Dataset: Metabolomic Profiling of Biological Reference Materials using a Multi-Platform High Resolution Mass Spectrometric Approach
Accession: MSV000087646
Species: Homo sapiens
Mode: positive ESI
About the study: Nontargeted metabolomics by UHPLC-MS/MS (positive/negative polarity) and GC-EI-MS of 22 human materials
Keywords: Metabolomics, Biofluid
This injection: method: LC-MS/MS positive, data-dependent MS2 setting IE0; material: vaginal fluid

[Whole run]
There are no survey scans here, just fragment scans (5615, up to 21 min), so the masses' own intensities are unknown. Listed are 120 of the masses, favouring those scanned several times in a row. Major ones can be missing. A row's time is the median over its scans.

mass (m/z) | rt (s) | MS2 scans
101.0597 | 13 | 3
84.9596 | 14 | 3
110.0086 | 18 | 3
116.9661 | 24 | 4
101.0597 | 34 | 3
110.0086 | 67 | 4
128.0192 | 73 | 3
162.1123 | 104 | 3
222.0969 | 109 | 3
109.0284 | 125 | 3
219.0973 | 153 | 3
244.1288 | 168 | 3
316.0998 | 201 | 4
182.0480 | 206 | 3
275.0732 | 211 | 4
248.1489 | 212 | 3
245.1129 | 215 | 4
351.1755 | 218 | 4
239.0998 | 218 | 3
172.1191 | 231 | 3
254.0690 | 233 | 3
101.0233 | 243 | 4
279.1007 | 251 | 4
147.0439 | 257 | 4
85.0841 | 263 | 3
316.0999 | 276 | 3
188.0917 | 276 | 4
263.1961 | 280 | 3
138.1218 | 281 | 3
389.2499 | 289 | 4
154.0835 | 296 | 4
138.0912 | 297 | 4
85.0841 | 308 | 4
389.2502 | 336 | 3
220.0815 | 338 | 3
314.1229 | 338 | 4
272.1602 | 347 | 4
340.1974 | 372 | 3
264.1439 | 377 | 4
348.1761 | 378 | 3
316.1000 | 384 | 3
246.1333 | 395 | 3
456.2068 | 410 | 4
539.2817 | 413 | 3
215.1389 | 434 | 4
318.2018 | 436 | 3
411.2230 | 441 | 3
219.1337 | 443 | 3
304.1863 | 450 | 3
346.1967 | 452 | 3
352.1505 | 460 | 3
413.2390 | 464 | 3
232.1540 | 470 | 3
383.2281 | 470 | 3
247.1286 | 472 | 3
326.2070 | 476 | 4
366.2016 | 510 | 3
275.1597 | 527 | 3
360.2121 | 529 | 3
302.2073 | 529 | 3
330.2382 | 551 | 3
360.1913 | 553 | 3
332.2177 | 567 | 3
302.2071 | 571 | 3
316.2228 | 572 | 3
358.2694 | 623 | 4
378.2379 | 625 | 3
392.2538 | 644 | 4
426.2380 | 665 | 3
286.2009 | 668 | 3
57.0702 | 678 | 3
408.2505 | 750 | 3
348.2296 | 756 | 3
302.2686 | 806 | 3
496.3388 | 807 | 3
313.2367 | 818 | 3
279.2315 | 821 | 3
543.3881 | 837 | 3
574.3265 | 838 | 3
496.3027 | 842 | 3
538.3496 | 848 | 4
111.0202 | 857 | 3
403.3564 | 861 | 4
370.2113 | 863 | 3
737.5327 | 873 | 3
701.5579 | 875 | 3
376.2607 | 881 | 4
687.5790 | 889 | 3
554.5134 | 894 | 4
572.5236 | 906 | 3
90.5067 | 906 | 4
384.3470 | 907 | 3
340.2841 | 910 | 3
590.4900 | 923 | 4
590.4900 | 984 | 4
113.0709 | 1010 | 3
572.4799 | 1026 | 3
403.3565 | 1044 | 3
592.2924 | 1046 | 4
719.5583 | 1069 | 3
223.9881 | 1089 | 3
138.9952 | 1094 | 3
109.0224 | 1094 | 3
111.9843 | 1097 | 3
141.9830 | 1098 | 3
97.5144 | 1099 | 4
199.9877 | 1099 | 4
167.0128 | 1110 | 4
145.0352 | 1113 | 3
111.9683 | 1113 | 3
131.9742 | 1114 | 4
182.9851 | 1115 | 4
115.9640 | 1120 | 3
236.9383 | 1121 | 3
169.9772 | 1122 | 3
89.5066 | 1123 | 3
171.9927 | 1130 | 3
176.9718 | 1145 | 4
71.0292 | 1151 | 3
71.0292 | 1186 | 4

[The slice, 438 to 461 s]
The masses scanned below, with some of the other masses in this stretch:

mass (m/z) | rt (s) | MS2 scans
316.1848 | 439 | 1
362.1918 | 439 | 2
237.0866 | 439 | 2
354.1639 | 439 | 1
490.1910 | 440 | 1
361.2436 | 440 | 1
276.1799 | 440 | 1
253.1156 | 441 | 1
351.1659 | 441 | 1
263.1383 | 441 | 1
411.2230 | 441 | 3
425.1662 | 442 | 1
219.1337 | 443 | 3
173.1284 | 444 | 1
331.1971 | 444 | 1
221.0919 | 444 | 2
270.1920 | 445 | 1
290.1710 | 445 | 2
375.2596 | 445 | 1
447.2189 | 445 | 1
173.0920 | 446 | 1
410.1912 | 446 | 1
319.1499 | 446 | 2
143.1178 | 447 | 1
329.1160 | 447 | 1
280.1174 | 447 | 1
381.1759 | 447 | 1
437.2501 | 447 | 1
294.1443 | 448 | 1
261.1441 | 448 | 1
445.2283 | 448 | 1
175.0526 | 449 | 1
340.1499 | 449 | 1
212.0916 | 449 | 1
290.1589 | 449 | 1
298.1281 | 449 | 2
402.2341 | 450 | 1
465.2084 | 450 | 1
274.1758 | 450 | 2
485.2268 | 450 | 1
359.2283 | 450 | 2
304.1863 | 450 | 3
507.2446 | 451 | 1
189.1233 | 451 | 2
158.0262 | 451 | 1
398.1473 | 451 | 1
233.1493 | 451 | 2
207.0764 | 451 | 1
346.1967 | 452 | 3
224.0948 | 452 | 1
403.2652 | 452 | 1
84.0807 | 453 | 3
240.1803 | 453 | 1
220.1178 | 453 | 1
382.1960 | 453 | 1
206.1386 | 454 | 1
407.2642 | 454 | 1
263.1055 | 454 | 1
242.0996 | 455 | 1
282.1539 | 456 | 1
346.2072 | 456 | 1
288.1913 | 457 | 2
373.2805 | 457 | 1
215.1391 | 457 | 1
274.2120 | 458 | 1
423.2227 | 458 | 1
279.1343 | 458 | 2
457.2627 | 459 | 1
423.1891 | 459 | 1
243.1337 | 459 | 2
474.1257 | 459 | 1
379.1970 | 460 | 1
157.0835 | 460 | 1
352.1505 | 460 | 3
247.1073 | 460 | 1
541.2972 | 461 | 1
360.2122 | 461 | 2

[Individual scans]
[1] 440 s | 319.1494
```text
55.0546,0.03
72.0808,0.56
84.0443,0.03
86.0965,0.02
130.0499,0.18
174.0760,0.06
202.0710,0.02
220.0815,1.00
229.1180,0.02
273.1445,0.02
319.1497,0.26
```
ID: C13H23N2O7+; most likely C13H22N2O7 as [M+H]+. No structure assigned.
Fragment ions:
  72.0808: C4H10N+
  130.0499: C5H8NO3+ (loss of C8H15NO4)
  174.0760: C7H12NO4+ (loss of C6H11NO3)
  220.0815: C8H14NO6+ (loss of C5H9NO)
  319.1497: C13H23N2O7+ (precursor)

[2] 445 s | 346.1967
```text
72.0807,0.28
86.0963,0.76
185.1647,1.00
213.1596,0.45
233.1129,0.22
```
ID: C15H28N3O6+; most likely C15H27N3O6 as [M+H]+. No structure assigned. Class: Polypeptides.
Fragment ions:
  72.0807: C4H10N+
  86.0963: C5H12N+
  185.1647: C10H21N2O+ (loss of C5H7NO5)
  213.1596: C11H21N2O2+ (loss of C4H7NO4)
  233.1129: C9H17N2O5+ (loss of C6H11NO)

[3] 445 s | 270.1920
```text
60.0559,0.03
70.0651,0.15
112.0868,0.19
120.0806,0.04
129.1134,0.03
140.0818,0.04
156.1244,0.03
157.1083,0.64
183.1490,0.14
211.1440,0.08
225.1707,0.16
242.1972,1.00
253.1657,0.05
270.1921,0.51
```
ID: Ion formula probably C12H24N5O2+. Class: Carboxylic acids and derivatives.
Fragment ions:
  70.0651: C4H8N+
  112.0868: C5H10N3+ (loss of C7H14N2O2)
  157.1083: C6H13N4O+ (loss of C6H11NO)
  183.1490: C10H19N2O+ (loss of C2H5N3O)
  211.1440: C11H19N2O2+ (loss of CH5N3)
  225.1707: C11H21N4O+ (loss of CH3NO)
  242.1972: C11H24N5O+ (loss of CO)
  253.1657: C12H21N4O2+ (loss of NH3)
  270.1921: C12H24N5O2+ (precursor)

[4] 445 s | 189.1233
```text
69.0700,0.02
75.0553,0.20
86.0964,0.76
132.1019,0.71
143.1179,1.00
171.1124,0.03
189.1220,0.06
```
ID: Ion formula C8H17N2O3+; adduct and structure open. Class: Carboxylic acids and derivatives.
Fragment ions:
  75.0553: C2H7N2O+ (loss of C6H10O2)
  86.0964: C5H12N+ (loss of C3H5NO3)
  132.1019: C6H14NO2+ (loss of C2H3NO)
  143.1179: C7H15N2O+ (loss of CH2O2)
  189.1220: C8H17N2O3+ (precursor)

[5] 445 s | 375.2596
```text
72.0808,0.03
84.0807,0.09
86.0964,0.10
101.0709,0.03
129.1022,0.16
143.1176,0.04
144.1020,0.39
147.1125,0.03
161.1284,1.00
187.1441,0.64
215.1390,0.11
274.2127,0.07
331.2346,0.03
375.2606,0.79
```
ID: C17H35N4O5+; most likely C17H34N4O5 as [M+H]+. No structure assigned. Class: Polypeptides.
Fragment ions:
  84.0807: C5H10N+
  86.0964: C5H12N+
  129.1022: C6H13N2O+
  144.1020: C7H14NO2+
  161.1284: C7H17N2O2+
  187.1441: C9H19N2O2+ (loss of C8H16N2O3)
  215.1390: C10H19N2O3+ (loss of C7H16N2O2)
  274.2127: C13H28N3O3+ (loss of C4H7NO2)
  375.2606: C17H35N4O5+ (precursor)

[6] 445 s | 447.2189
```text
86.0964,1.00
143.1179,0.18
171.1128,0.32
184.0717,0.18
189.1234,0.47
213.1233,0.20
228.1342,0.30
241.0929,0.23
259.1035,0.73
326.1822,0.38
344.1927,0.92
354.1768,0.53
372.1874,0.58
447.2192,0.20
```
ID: C17H31N6O8+; most likely C17H30N6O8 as [M+H]+. No structure assigned. Class: Polypeptides.
Fragment ions:
  86.0964: C5H12N+
  143.1179: C7H15N2O+
  171.1128: C8H15N2O2+
  184.0717: C7H10N3O3+
  189.1234: C8H17N2O3+
  213.1233: C10H17N2O3+
  228.1342: C10H18N3O3+
  241.0929: C9H13N4O4+
  259.1035: C9H15N4O5+ (loss of C8H16N2O3)
  326.1822: C14H24N5O4+ (loss of C3H7NO4)
  344.1927: C14H26N5O5+ (loss of C3H5NO3)
  354.1768: C15H24N5O5+ (loss of C2H7NO3)
  372.1874: C15H26N5O6+ (loss of C2H5NO2)
  447.2192: C17H31N6O8+ (precursor)

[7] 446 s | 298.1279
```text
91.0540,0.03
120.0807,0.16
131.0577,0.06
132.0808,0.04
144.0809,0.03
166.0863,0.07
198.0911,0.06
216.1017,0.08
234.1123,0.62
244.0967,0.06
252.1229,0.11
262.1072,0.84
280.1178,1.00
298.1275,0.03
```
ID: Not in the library, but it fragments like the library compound (O=CC(NC(Cc1ccccc1)C(=O)O)C(O)C(O)C(O)CO) offset by -30.0106 = -CH2O. Ion C14H20NO6+, neutral C14H19NO6. The formula is firmer than the structure.
Fragment ions:
  91.0540: C7H7+
  120.0807: C8H10N+ (loss of C6H10O6)
  132.0808: C9H10N+ (loss of C5H10O6)
  144.0809: C10H10N+ (loss of C4H10O6)
  166.0863: C9H12NO2+ (loss of C5H8O4)
  198.0911: C13H12NO+
  216.1017: C13H14NO2+
  234.1123: C13H16NO3+ (loss of CH2O2 + H2O)
  244.0967: C14H14NO3+ (loss of 3 H2O)
  252.1229: C13H18NO4+ (loss of CH2O2)
  262.1072: C14H16NO4+ (loss of 2 H2O)
  280.1178: C14H18NO5+ (loss of H2O)
  298.1275: C14H20NO6+ (precursor)

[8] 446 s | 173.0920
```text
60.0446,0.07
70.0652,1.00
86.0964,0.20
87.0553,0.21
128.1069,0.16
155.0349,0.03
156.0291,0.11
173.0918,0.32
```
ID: Ion formula C7H13N2O3+; adduct and structure open. Class: Carboxylic acids and derivatives.
Fragment ions:
  60.0446: C2H6NO+ (loss of C5H7NO2)
  70.0652: C4H8N+ (loss of C3H5NO3)
  86.0964: C5H12N+ (loss of C2HNO3)
  87.0553: C3H7N2O+ (loss of C4H6O2)
  173.0918: C7H13N2O3+ (precursor)

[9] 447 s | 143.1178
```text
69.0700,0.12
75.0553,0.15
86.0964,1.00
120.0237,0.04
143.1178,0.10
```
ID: Ion formula C7H15N2O+; adduct and structure open.
Fragment ions:
  69.0700: C5H9+ (loss of C2H6N2O)
  75.0553: C2H7N2O+ (loss of C5H8)
  86.0964: C5H12N+ (loss of C2H3NO)
  143.1178: C7H15N2O+ (precursor)

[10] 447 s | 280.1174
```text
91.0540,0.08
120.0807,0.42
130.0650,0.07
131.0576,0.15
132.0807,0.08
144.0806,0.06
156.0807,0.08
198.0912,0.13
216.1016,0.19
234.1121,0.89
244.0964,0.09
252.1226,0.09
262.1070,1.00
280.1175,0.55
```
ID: Ion formula C14H18NO5+; adduct and structure open.
Fragment ions:
  91.0540: C7H7+ (loss of C7H11NO5)
  120.0807: C8H10N+ (loss of C6H8O5)
  130.0650: C9H8N+ (loss of C5H10O5)
  132.0807: C9H10N+ (loss of C5H8O5)
  144.0806: C10H10N+ (loss of C4H8O5)
  156.0807: C11H10N+ (loss of C3H8O5)
  198.0912: C13H12NO+
  216.1016: C13H14NO2+ (loss of CH2O2 + H2O)
  234.1121: C13H16NO3+ (loss of CH2O2)
  244.0964: C14H14NO3+ (loss of 2 H2O)
  252.1226: C13H18NO4+ (loss of CO)
  262.1070: C14H16NO4+ (loss of H2O)
  280.1175: C14H18NO5+ (precursor)

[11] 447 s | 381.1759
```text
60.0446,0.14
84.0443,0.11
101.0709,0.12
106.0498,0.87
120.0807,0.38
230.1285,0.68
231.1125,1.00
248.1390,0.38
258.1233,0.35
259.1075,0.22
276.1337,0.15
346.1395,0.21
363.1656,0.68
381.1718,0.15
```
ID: C17H25N4O6+; most likely C17H24N4O6 as [M+H]+. No structure assigned.
Candidates for C17H24N4O6 [M+H]+, with the chance of each:
  Gln-Phe-Ser, NC(=O)CCC(N)C(=O)NC(Cc1ccccc1)C(=O)NC(CO)C(=O)O, p=0.49
  other, p=0.51
Fragment ions:
  60.0446: C2H6NO+
  84.0443: C4H6NO+
  101.0709: C4H9N2O+
  106.0498: C3H8NO3+
  120.0807: C8H10N+
  230.1285: C13H16N3O+ (loss of C4H9NO5)
  231.1125: C13H15N2O2+ (loss of C4H10N2O4)
  248.1390: C13H18N3O2+ (loss of C4H7NO4)
  258.1233: C14H16N3O2+ (loss of C3H9NO4)
  259.1075: C14H15N2O3+ (loss of C3H10N2O3)
  276.1337: C14H18N3O3+ (loss of C3H7NO3)
  346.1395: C17H20N3O5+ (loss of H2O + NH3)
  363.1656: C17H23N4O5+ (loss of H2O)

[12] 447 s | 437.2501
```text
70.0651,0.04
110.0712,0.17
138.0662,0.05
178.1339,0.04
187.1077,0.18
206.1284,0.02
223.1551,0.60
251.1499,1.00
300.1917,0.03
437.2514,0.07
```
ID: C20H33N6O5+; most likely C20H32N6O5 as [M+H]+. No structure assigned. Class: Polypeptides.
Candidates for C20H32N6O5 [M+H]+, with the chance of each:
  CCC(C)C(NC(=O)C(N)Cc1cnc[nH]1)C(=O)N1CCCC1C(=O)NC(C)C(=O)O (in silico), p=0.09
  CC(C)CC(NC(=O)C(N)Cc1cnc[nH]1)C(=O)N1CCCC1C(=O)NC(C)C(=O)O (in silico), p=0.04
  other, p=0.87
Fragment ions:
  110.0712: C5H8N3+
  138.0662: C6H8N3O+
  187.1077: C8H15N2O3+
  223.1551: C11H19N4O+
  251.1499: C12H19N4O2+ (loss of C8H14N2O3)
  437.2514: C20H33N6O5+ (precursor)

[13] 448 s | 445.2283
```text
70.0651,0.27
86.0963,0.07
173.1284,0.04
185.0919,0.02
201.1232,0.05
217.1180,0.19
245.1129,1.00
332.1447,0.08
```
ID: C19H33N4O8+; most likely C19H32N4O8 as [M+H]+. No structure assigned.
Fragment ions:
  70.0651: C4H8N+
  86.0963: C5H12N+
  173.1284: C8H17N2O2+
  201.1232: C9H17N2O3+
  217.1180: C9H17N2O4+
  245.1129: C10H17N2O5+
  332.1447: C13H22N3O7+ (loss of C6H11NO)

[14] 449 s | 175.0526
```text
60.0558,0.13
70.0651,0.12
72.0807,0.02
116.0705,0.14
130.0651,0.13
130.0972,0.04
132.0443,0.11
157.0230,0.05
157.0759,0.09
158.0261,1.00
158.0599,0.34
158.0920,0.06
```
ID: Mass differences fit NH3 to 158.0261. Low-mass fragments fit 116.0705 C5H10NO2+, 70.0651 C4H8N+. No formula scored well. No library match.

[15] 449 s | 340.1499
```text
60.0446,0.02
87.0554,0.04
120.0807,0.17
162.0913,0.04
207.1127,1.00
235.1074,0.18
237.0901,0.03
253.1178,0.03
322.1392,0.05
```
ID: Tentatively Ser-Phe-Ser, NC(CO)C(=O)NC(Cc1ccccc1)C(=O)NC(CO)C(=O)O or a related isomer (C15H21N3O6, [M+H]+). Class: Polypeptides.
Fragment ions:
  120.0807: C8H10N+
  162.0913: C10H12NO+ (loss of C5H10N2O5)
  207.1127: C11H15N2O2+ (loss of C4H7NO4)
  235.1074: C12H15N2O3+ (loss of C3H7NO3)
  322.1392: C15H20N3O5+ (loss of H2O)

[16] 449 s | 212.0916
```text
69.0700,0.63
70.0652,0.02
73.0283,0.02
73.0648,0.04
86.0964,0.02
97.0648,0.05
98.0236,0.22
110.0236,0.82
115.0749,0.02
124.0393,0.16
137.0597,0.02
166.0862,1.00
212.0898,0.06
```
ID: Ion formula C10H14NO4+; adduct and structure open. Class: Carboxylic acids and derivatives.
Fragment ions:
  69.0700: C5H9+ (loss of C5H5NO4)
  73.0648: C4H9O+ (loss of C6H5NO3)
  97.0648: C6H9O+ (loss of C4H5NO3)
  98.0236: C4H4NO2+ (loss of C6H10O2)
  110.0236: C5H4NO2+ (loss of C5H10O2)
  124.0393: C6H6NO2+ (loss of C4H8O2)
  166.0862: C9H12NO2+ (loss of CH2O2)
  212.0898: C10H14NO4+ (precursor)

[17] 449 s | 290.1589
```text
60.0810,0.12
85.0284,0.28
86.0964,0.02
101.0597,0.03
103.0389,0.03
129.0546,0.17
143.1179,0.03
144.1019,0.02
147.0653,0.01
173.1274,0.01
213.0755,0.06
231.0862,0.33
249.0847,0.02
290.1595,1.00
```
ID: acylcarnitine; CAR 6:1;O2; C13H23NO6; [M+H]+. Only the carbons, unsaturation and extra oxygens of the chain are known.
Fragment ions:
  60.0810: C3H10N+
  85.0284: C4H5O2+
  86.0964: C5H12N+
  101.0597: C5H9O2+ (loss of C8H15NO4)
  103.0389: C4H7O3+ (loss of C9H17NO3)
  129.0546: C6H9O3+ (loss of C7H15NO3)
  144.1019: C7H14NO2+ (loss of C6H10O4)
  213.0755: C10H13O5+
  231.0862: C10H15O6+ (loss of C3H9N)
  290.1595: C13H24NO6+ (precursor)

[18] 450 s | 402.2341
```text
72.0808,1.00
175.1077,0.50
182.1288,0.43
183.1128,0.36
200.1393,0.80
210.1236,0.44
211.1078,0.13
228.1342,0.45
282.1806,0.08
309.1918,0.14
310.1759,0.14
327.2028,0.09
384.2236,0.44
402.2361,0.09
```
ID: C17H32N5O6+; most likely C17H31N5O6 as [M+H]+. No structure assigned. Class: Polypeptides.
Candidates for C17H31N5O6 [M+H]+, with the chance of each:
  CC(C)C(NC(=O)C(N)CCC(N)=O)C(=O)NC(C(=O)NCC(=O)O)C(C)C (in silico), p=0.16
  other, p=0.84
Fragment ions:
  72.0808: C4H10N+
  175.1077: C7H15N2O3+
  182.1288: C9H16N3O+
  183.1128: C9H15N2O2+
  200.1393: C9H18N3O2+
  210.1236: C10H16N3O2+ (loss of C7H16N2O4)
  211.1078: C10H15N2O3+ (loss of C7H17N3O3)
  228.1342: C10H18N3O3+ (loss of C7H14N2O3)
  282.1806: C14H24N3O3+ (loss of C3H8N2O3)
  309.1918: C15H25N4O3+ (loss of C2H7NO3)
  310.1759: C15H24N3O4+ (loss of C2H8N2O2)
  327.2028: C15H27N4O4+ (loss of C2H5NO2)
  384.2236: C17H30N5O5+ (loss of H2O)
  402.2361: C17H32N5O6+ (precursor)

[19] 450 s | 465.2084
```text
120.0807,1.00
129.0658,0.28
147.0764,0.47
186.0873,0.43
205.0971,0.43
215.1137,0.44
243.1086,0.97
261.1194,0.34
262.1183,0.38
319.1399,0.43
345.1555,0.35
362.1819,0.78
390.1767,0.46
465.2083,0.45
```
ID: C20H29N6O7+; most likely C20H28N6O7 as [M+H]+. No structure assigned.
Candidates for C20H28N6O7 [M+H]+, with the chance of each:
  CC(NC(=O)CNC(=O)CNC(=O)CNC(=O)C(N)Cc1ccccc1)C(=O)NCC(=O)O (in silico), p=0.19
  other, p=0.81
Fragment ions:
  120.0807: C8H10N+
  129.0658: C5H9N2O2+
  147.0764: C5H11N2O3+
  186.0873: C7H12N3O3+
  205.0971: C11H13N2O2+
  215.1137: C8H15N4O3+
  243.1086: C9H15N4O4+
  261.1194: C9H17N4O5+
  262.1183: C13H16N3O3+
  319.1399: C15H19N4O4+ (loss of C5H10N2O3)
  345.1555: C17H21N4O4+ (loss of C3H8N2O3)
  362.1819: C17H24N5O4+ (loss of C3H5NO3)
  390.1767: C18H24N5O5+ (loss of C2H5NO2)
  465.2083: C20H29N6O7+ (precursor)

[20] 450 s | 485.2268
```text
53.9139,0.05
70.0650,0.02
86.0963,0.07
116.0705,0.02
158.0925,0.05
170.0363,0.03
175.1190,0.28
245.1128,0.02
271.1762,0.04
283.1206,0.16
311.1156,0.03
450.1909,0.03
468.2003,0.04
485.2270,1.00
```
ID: Ion formula probably C21H34ClN6O5+.
Fragment ions:
  70.0650: C4H8N+
  86.0963: C5H12N+
  116.0705: C5H10NO2+
  158.0925: C6H12N3O2+
  170.0363: C8H9ClNO+
  175.1190: C6H15N4O2+
  271.1762: C12H23N4O3+
  283.1206: C14H20ClN2O2+
  311.1156: C15H20ClN2O3+ (loss of C6H14N4O2)
  450.1909: C21H29ClN5O4+ (loss of H2O + NH3)
  468.2003: C21H31ClN5O5+ (loss of NH3)
  485.2270: C21H34ClN6O5+ (precursor)

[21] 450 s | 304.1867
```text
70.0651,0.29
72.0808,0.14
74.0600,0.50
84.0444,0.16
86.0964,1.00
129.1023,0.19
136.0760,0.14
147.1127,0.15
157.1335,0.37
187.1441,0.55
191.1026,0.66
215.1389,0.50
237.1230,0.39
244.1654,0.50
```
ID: C13H26N3O5+; most likely C13H25N3O5 as [M+H]+. No structure assigned. Class: Polypeptides.
Candidates for C13H25N3O5 [M+H]+, with the chance of each:
  Ile-Thr-Ala, CCC(C)C(N)C(=O)NC(C(=O)NC(C)C(=O)O)C(C)O, p=0.45
  Leu-Thr-Ala, CC(C)CC(N)C(=O)NC(C(=O)NC(C)C(=O)O)C(C)O, p=0.06
  other, p=0.49
Fragment ions:
  70.0651: C4H8N+
  72.0808: C4H10N+
  74.0600: C3H8NO+
  84.0444: C4H6NO+
  86.0964: C5H12N+
  129.1023: C6H13N2O+ (loss of C7H13NO4)
  136.0760: C8H10NO+
  147.1127: C6H15N2O2+ (loss of C7H11NO3)
  157.1335: C8H17N2O+ (loss of C5H9NO4)
  187.1441: C9H19N2O2+ (loss of C4H7NO3)
  191.1026: C7H15N2O4+ (loss of C6H11NO)
  215.1389: C10H19N2O3+ (loss of C3H7NO2)
  237.1230: C12H17N2O3+
  244.1654: C11H22N3O3+ (loss of C2H4O2)

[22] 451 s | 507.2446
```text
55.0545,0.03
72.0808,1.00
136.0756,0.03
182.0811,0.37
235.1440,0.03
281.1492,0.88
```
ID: Ion formula probably C24H35N4O8+.
Fragment ions:
  72.0808: C4H10N+
  182.0811: C9H12NO3+
  281.1492: C14H21N2O4+

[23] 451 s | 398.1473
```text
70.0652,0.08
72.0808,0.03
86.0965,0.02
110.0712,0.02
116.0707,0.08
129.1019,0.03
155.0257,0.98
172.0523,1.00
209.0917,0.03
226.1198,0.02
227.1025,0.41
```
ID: Low-mass fragments fit 116.0707 C5H10NO2+, 70.0652 C4H8N+. Tentative formulas, best first: C18H25ClN3O5+ 0.29. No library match.

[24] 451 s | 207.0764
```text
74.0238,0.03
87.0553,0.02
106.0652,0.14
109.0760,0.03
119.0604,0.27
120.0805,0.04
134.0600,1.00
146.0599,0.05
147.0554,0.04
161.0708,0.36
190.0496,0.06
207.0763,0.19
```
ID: C10H11N2O3+; most likely C10H10N2O3 as [M+H]+. No structure assigned.
Candidates for C10H10N2O3 [M+H]+, with the chance of each:
  2-amino-3-(2,1-benzoxazol-3-yl)propanoic acid, NC(Cc1onc2ccccc12)C(=O)O, p=0.50
  other, p=0.50
Fragment ions:
  106.0652: C7H8N+ (loss of C3H3NO3)
  119.0604: C7H7N2+ (loss of C3H4O3)
  134.0600: C8H8NO+ (loss of C2H3NO2)
  146.0599: C9H8NO+ (loss of CH3NO2)
  147.0554: C8H7N2O+ (loss of C2H4O2)
  161.0708: C9H9N2O+ (loss of CH2O2)
  190.0496: C10H8NO3+ (loss of NH3)
  207.0763: C10H11N2O3+ (precursor)

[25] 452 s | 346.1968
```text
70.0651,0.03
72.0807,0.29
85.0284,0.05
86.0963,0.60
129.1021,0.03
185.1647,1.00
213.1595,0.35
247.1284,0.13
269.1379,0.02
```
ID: C15H28N3O6+; most likely C15H27N3O6 as [M+H]+. No structure assigned. Class: Polypeptides.
Fragment ions:
  72.0807: C4H10N+
  85.0284: C4H5O2+
  86.0963: C5H12N+
  185.1647: C10H21N2O+ (loss of C5H7NO5)
  213.1595: C11H21N2O2+ (loss of C4H7NO4)
  247.1284: C10H19N2O5+ (loss of C5H9NO)

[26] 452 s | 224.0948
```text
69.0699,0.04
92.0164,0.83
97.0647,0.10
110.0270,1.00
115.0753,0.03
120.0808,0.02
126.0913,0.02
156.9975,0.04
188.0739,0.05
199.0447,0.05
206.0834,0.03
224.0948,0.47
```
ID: Ion C8H18NO4S+; neutral C8H17NO4S, RDBE 1; structure open.
Fragment ions:
  92.0164: C2H6NOS+ (loss of C6H12O3)
  97.0647: C6H9O+
  110.0270: C2H8NO2S+ (loss of C6H10O2)
  188.0739: C8H14NO2S+ (loss of 2 H2O)
  224.0948: C8H18NO4S+ (precursor)

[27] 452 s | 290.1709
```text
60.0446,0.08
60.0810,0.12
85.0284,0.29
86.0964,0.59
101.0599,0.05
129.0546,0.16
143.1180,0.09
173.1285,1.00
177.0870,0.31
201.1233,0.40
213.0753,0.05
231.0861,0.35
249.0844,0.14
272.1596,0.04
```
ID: C12H24N3O5+; most likely C12H23N3O5 as [M+H]+. No structure assigned.
Fragment ions:
  60.0446: C2H6NO+
  60.0810: C3H10N+
  85.0284: C4H5O2+
  86.0964: C5H12N+
  101.0599: C5H9O2+ (loss of C7H15N3O3)
  129.0546: C6H9O3+ (loss of C6H15N3O2)
  143.1180: C7H15N2O+ (loss of C5H9NO4)
  173.1285: C8H17N2O2+ (loss of C4H7NO3)
  177.0870: C6H13N2O4+ (loss of C6H11NO)
  201.1233: C9H17N2O3+ (loss of C3H7NO2)
  272.1596: C12H22N3O4+ (loss of H2O)

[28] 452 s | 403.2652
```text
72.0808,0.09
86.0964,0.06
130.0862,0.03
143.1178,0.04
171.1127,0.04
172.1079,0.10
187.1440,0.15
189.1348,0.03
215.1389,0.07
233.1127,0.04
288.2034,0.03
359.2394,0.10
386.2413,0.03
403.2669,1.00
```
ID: Low-mass fragments fit 172.1079 C7H14N3O2+, 171.1127 C8H15N2O2+, 143.1178 C7H15N2O+, 130.0862 C6H12NO2+, 86.0964 C5H12N+, 72.0808 C4H10N+. Often a marker: 86.0964 (leucine or isoleucine immonium); isomers are possible. Tentative formulas, best first: C17H35N6O5+ 0.29. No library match.

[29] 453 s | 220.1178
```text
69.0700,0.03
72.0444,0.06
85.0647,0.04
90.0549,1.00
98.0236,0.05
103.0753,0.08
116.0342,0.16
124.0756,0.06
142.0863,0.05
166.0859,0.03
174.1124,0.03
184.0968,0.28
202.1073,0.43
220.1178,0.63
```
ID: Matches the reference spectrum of pantothenic acid. Formula C9H17NO5, ion [M+H]+, structure C(O)(C(=O)NCCC(=O)O)C(C)(C)CO.
Fragment ions:
  69.0700: C5H9+ (loss of C4H9NO5)
  72.0444: C3H6NO+ (loss of C6H12O4)
  85.0647: C5H9O+ (loss of C4H9NO4)
  90.0549: C3H8NO2+ (loss of C6H10O3)
  98.0236: C4H4NO2+
  103.0753: C5H11O2+ (loss of C4H7NO3)
  116.0342: C4H6NO3+ (loss of C5H12O2)
  124.0756: C7H10NO+
  142.0863: C7H12NO2+ (loss of C2H6O3)
  166.0859: C9H12NO2+ (loss of 3 H2O)
  174.1124: C8H16NO3+ (loss of CH2O2)
  184.0968: C9H14NO3+ (loss of 2 H2O)
  202.1073: C9H16NO4+ (loss of H2O)
  220.1178: C9H18NO5+ (precursor)

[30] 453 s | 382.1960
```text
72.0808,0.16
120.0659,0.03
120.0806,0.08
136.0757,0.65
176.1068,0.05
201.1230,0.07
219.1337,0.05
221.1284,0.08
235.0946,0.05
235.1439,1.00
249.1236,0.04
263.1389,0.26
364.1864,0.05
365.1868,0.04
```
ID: C18H28N3O6+; most likely C18H27N3O6 as [M+H]+. No structure assigned. Class: Polypeptides.
Candidates for C18H27N3O6 [M+H]+, with the chance of each:
  Tyr-Val-Thr, CC(C)C(NC(=O)C(N)Cc1ccc(O)cc1)C(=O)NC(C(=O)O)C(C)O, p=0.48
  other, p=0.52
Fragment ions:
  72.0808: C4H10N+
  120.0806: C8H10N+
  136.0757: C8H10NO+
  176.1068: C11H14NO+
  201.1230: C9H17N2O3+ (loss of C9H11NO3)
  219.1337: C9H19N2O4+ (loss of C9H9NO2)
  221.1284: C12H17N2O2+ (loss of C6H11NO4)
  235.1439: C13H19N2O2+ (loss of C5H9NO4)
  263.1389: C14H19N2O3+ (loss of C4H9NO3)
  364.1864: C18H26N3O5+ (loss of H2O)

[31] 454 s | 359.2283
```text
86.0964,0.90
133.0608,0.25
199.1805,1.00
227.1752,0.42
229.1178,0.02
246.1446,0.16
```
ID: Tentatively Ile-Leu-Asn, CCC(C)C(N)C(=O)NC(CC(C)C)C(=O)NC(CC(N)=O)C(=O)O or a related isomer (C16H30N4O5, [M+H]+). Class: Polypeptides.
Candidates for C16H30N4O5 [M+H]+, with the chance of each:
  Ile-Leu-Asn, CCC(C)C(N)C(=O)NC(CC(C)C)C(=O)NC(CC(N)=O)C(=O)O, p=0.11
  Leu-Leu-Asn, CC(C)CC(N)C(=O)NC(CC(C)C)C(=O)NC(CC(N)=O)C(=O)O, p=0.06
  Leu-Ile-Asn, CCC(C)C(NC(=O)C(N)CC(C)C)C(=O)NC(CC(N)=O)C(=O)O, p=0.05
  Ile-Ile-Asn, CCC(C)C(N)C(=O)NC(C(=O)NC(CC(N)=O)C(=O)O)C(C)CC, p=0.05
  other, p=0.73
Fragment ions:
  86.0964: C5H12N+
  133.0608: C4H9N2O3+
  199.1805: C11H23N2O+ (loss of C5H8N2O4)
  227.1752: C12H23N2O2+ (loss of C4H8N2O3)
  246.1446: C10H20N3O4+ (loss of C6H11NO)

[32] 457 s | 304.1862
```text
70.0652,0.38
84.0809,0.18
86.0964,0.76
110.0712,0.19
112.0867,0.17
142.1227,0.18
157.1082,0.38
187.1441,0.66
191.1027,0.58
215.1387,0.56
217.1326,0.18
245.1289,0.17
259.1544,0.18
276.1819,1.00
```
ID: Ion formula C13H26N3O5+; adduct and structure open. Class: Polypeptides.
Fragment ions:
  70.0652: C4H8N+
  84.0809: C5H10N+
  86.0964: C5H12N+
  110.0712: C5H8N3+ (loss of C8H18O5)
  112.0867: C5H10N3+ (loss of C8H16O5)
  142.1227: C8H16NO+ (loss of C5H10N2O4)
  187.1441: C9H19N2O2+ (loss of C4H7NO3)
  191.1027: C7H15N2O4+ (loss of C6H11NO)
  215.1387: C10H19N2O3+ (loss of C3H7NO2)

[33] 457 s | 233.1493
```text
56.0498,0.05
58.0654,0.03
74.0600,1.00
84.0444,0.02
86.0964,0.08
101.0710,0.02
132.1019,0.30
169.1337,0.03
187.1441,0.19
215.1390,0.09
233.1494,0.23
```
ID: C10H21N2O4+; most likely C10H20N2O4 as [M+H]+. No structure assigned. Class: Carboxylic acids and derivatives.
Fragment ions:
  56.0498: C3H6N+ (loss of C7H15NO4)
  74.0600: C3H8NO+ (loss of C7H13NO3)
  86.0964: C5H12N+ (loss of C5H9NO4)
  132.1019: C6H14NO2+ (loss of C4H7NO2)
  187.1441: C9H19N2O2+ (loss of CH2O2)
  215.1390: C10H19N2O3+ (loss of H2O)
  233.1494: C10H21N2O4+ (precursor)

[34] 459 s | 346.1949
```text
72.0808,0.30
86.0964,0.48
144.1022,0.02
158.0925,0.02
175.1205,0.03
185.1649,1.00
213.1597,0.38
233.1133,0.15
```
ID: Low-mass fragments fit 86.0964 C5H12N+, 72.0808 C4H10N+. Often a marker: 86.0964 (leucine or isoleucine immonium); isomers are possible. No formula scored well. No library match.

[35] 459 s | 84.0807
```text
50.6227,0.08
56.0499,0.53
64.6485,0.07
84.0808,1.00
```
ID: C5H10N+; most likely C5H9N as [M+H]+. No structure assigned. This scan alone may not settle the call.
Candidates for C5H9N [M+H]+, with the chance of each:
  Pentanenitrile, CCCCC#N, p=0.31
  2-Methylbutyronitrile, CCC(C)C#N, p=0.05
  other, p=0.64
Fragment ions:
  56.0499: C3H6N+ (loss of C2H4)
  84.0808: C5H10N+ (precursor)

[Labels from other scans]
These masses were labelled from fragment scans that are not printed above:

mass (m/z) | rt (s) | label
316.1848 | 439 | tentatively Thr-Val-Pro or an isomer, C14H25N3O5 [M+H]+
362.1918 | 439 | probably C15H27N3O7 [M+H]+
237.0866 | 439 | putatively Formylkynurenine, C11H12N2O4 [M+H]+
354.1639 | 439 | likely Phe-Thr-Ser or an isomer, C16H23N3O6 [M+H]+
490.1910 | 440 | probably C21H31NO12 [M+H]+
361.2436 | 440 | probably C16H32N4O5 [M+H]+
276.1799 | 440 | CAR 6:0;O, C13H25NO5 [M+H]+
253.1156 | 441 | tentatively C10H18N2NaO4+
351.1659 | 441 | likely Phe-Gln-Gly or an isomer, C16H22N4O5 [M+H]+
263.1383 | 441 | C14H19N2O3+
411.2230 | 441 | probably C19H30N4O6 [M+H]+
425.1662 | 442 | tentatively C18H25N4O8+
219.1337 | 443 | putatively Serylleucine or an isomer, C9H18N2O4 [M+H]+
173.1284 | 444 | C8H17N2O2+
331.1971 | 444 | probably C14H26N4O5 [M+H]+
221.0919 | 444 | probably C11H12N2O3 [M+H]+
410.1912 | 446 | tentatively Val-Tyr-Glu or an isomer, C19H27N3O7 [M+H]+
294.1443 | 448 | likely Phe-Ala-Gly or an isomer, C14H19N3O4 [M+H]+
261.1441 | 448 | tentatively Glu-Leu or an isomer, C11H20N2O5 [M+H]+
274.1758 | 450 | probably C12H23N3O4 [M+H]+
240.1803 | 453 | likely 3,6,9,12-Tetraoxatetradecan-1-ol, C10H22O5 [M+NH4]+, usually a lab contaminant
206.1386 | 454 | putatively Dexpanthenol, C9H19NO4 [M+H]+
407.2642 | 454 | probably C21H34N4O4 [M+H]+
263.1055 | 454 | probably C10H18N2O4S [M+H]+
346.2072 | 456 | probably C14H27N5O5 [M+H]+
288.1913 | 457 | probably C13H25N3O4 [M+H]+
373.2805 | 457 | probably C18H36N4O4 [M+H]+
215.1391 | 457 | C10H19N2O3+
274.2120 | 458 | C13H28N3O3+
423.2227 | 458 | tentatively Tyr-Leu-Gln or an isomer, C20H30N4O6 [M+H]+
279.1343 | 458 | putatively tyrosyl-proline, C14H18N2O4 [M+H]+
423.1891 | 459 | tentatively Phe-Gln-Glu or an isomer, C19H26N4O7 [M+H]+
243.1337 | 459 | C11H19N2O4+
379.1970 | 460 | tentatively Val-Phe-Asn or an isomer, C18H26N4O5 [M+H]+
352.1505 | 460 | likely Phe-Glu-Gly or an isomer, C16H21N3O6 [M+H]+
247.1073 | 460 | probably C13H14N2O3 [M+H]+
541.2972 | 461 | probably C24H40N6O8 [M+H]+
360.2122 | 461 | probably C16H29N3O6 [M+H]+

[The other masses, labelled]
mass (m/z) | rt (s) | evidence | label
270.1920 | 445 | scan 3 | tentatively C12H24N5O2+
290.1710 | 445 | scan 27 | probably C12H23N3O5 [M+H]+
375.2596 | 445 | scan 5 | probably C17H34N4O5 [M+H]+
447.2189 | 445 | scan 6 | probably C17H30N6O8 [M+H]+
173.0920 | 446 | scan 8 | C7H13N2O3+
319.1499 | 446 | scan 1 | probably C13H22N2O7 [M+H]+
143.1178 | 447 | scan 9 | C7H15N2O+
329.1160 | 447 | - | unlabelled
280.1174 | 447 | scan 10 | C14H18NO5+
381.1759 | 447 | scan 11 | probably C17H24N4O6 [M+H]+
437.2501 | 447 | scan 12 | probably C20H32N6O5 [M+H]+
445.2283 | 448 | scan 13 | probably C19H32N4O8 [M+H]+
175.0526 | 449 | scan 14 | unlabelled
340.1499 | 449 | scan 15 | tentatively Ser-Phe-Ser or an isomer, C15H21N3O6 [M+H]+
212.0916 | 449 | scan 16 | C10H14NO4+
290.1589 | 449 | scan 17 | CAR 6:1;O2, C13H23NO6 [M+H]+
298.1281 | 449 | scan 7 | C14H20NO6+
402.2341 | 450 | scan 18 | probably C17H31N5O6 [M+H]+
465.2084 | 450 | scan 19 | probably C20H28N6O7 [M+H]+
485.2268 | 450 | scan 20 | tentatively C21H34ClN6O5+
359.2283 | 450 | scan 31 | tentatively Ile-Leu-Asn or an isomer, C16H30N4O5 [M+H]+
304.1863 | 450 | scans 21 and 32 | probably C13H25N3O5 [M+H]+
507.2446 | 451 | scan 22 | tentatively C24H35N4O8+
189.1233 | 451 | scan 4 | C8H17N2O3+
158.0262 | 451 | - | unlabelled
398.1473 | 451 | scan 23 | unlabelled
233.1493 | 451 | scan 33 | probably C10H20N2O4 [M+H]+
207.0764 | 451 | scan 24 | probably C10H10N2O3 [M+H]+
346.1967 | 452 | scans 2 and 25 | probably C15H27N3O6 [M+H]+
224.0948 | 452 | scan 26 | C8H18NO4S+
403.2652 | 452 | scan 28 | unlabelled
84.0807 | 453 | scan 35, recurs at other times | probably C5H9N [M+H]+ (perhaps background, or a peak's tail)
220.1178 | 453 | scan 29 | putatively pantothenic acid, C9H17NO5 [M+H]+
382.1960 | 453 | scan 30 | probably C18H27N3O6 [M+H]+
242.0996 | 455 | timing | probably [M+Na]+ of the molecule that gives 220.1178 (putatively pantothenic acid)
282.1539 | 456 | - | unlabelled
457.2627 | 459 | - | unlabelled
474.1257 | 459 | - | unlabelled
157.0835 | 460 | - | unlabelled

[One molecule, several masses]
- At 453 s, 2 masses probably come from one molecule, putatively pantothenic acid (C9H17NO5): 220.1178 [M+H]+ and 242.0996 [M+Na]+.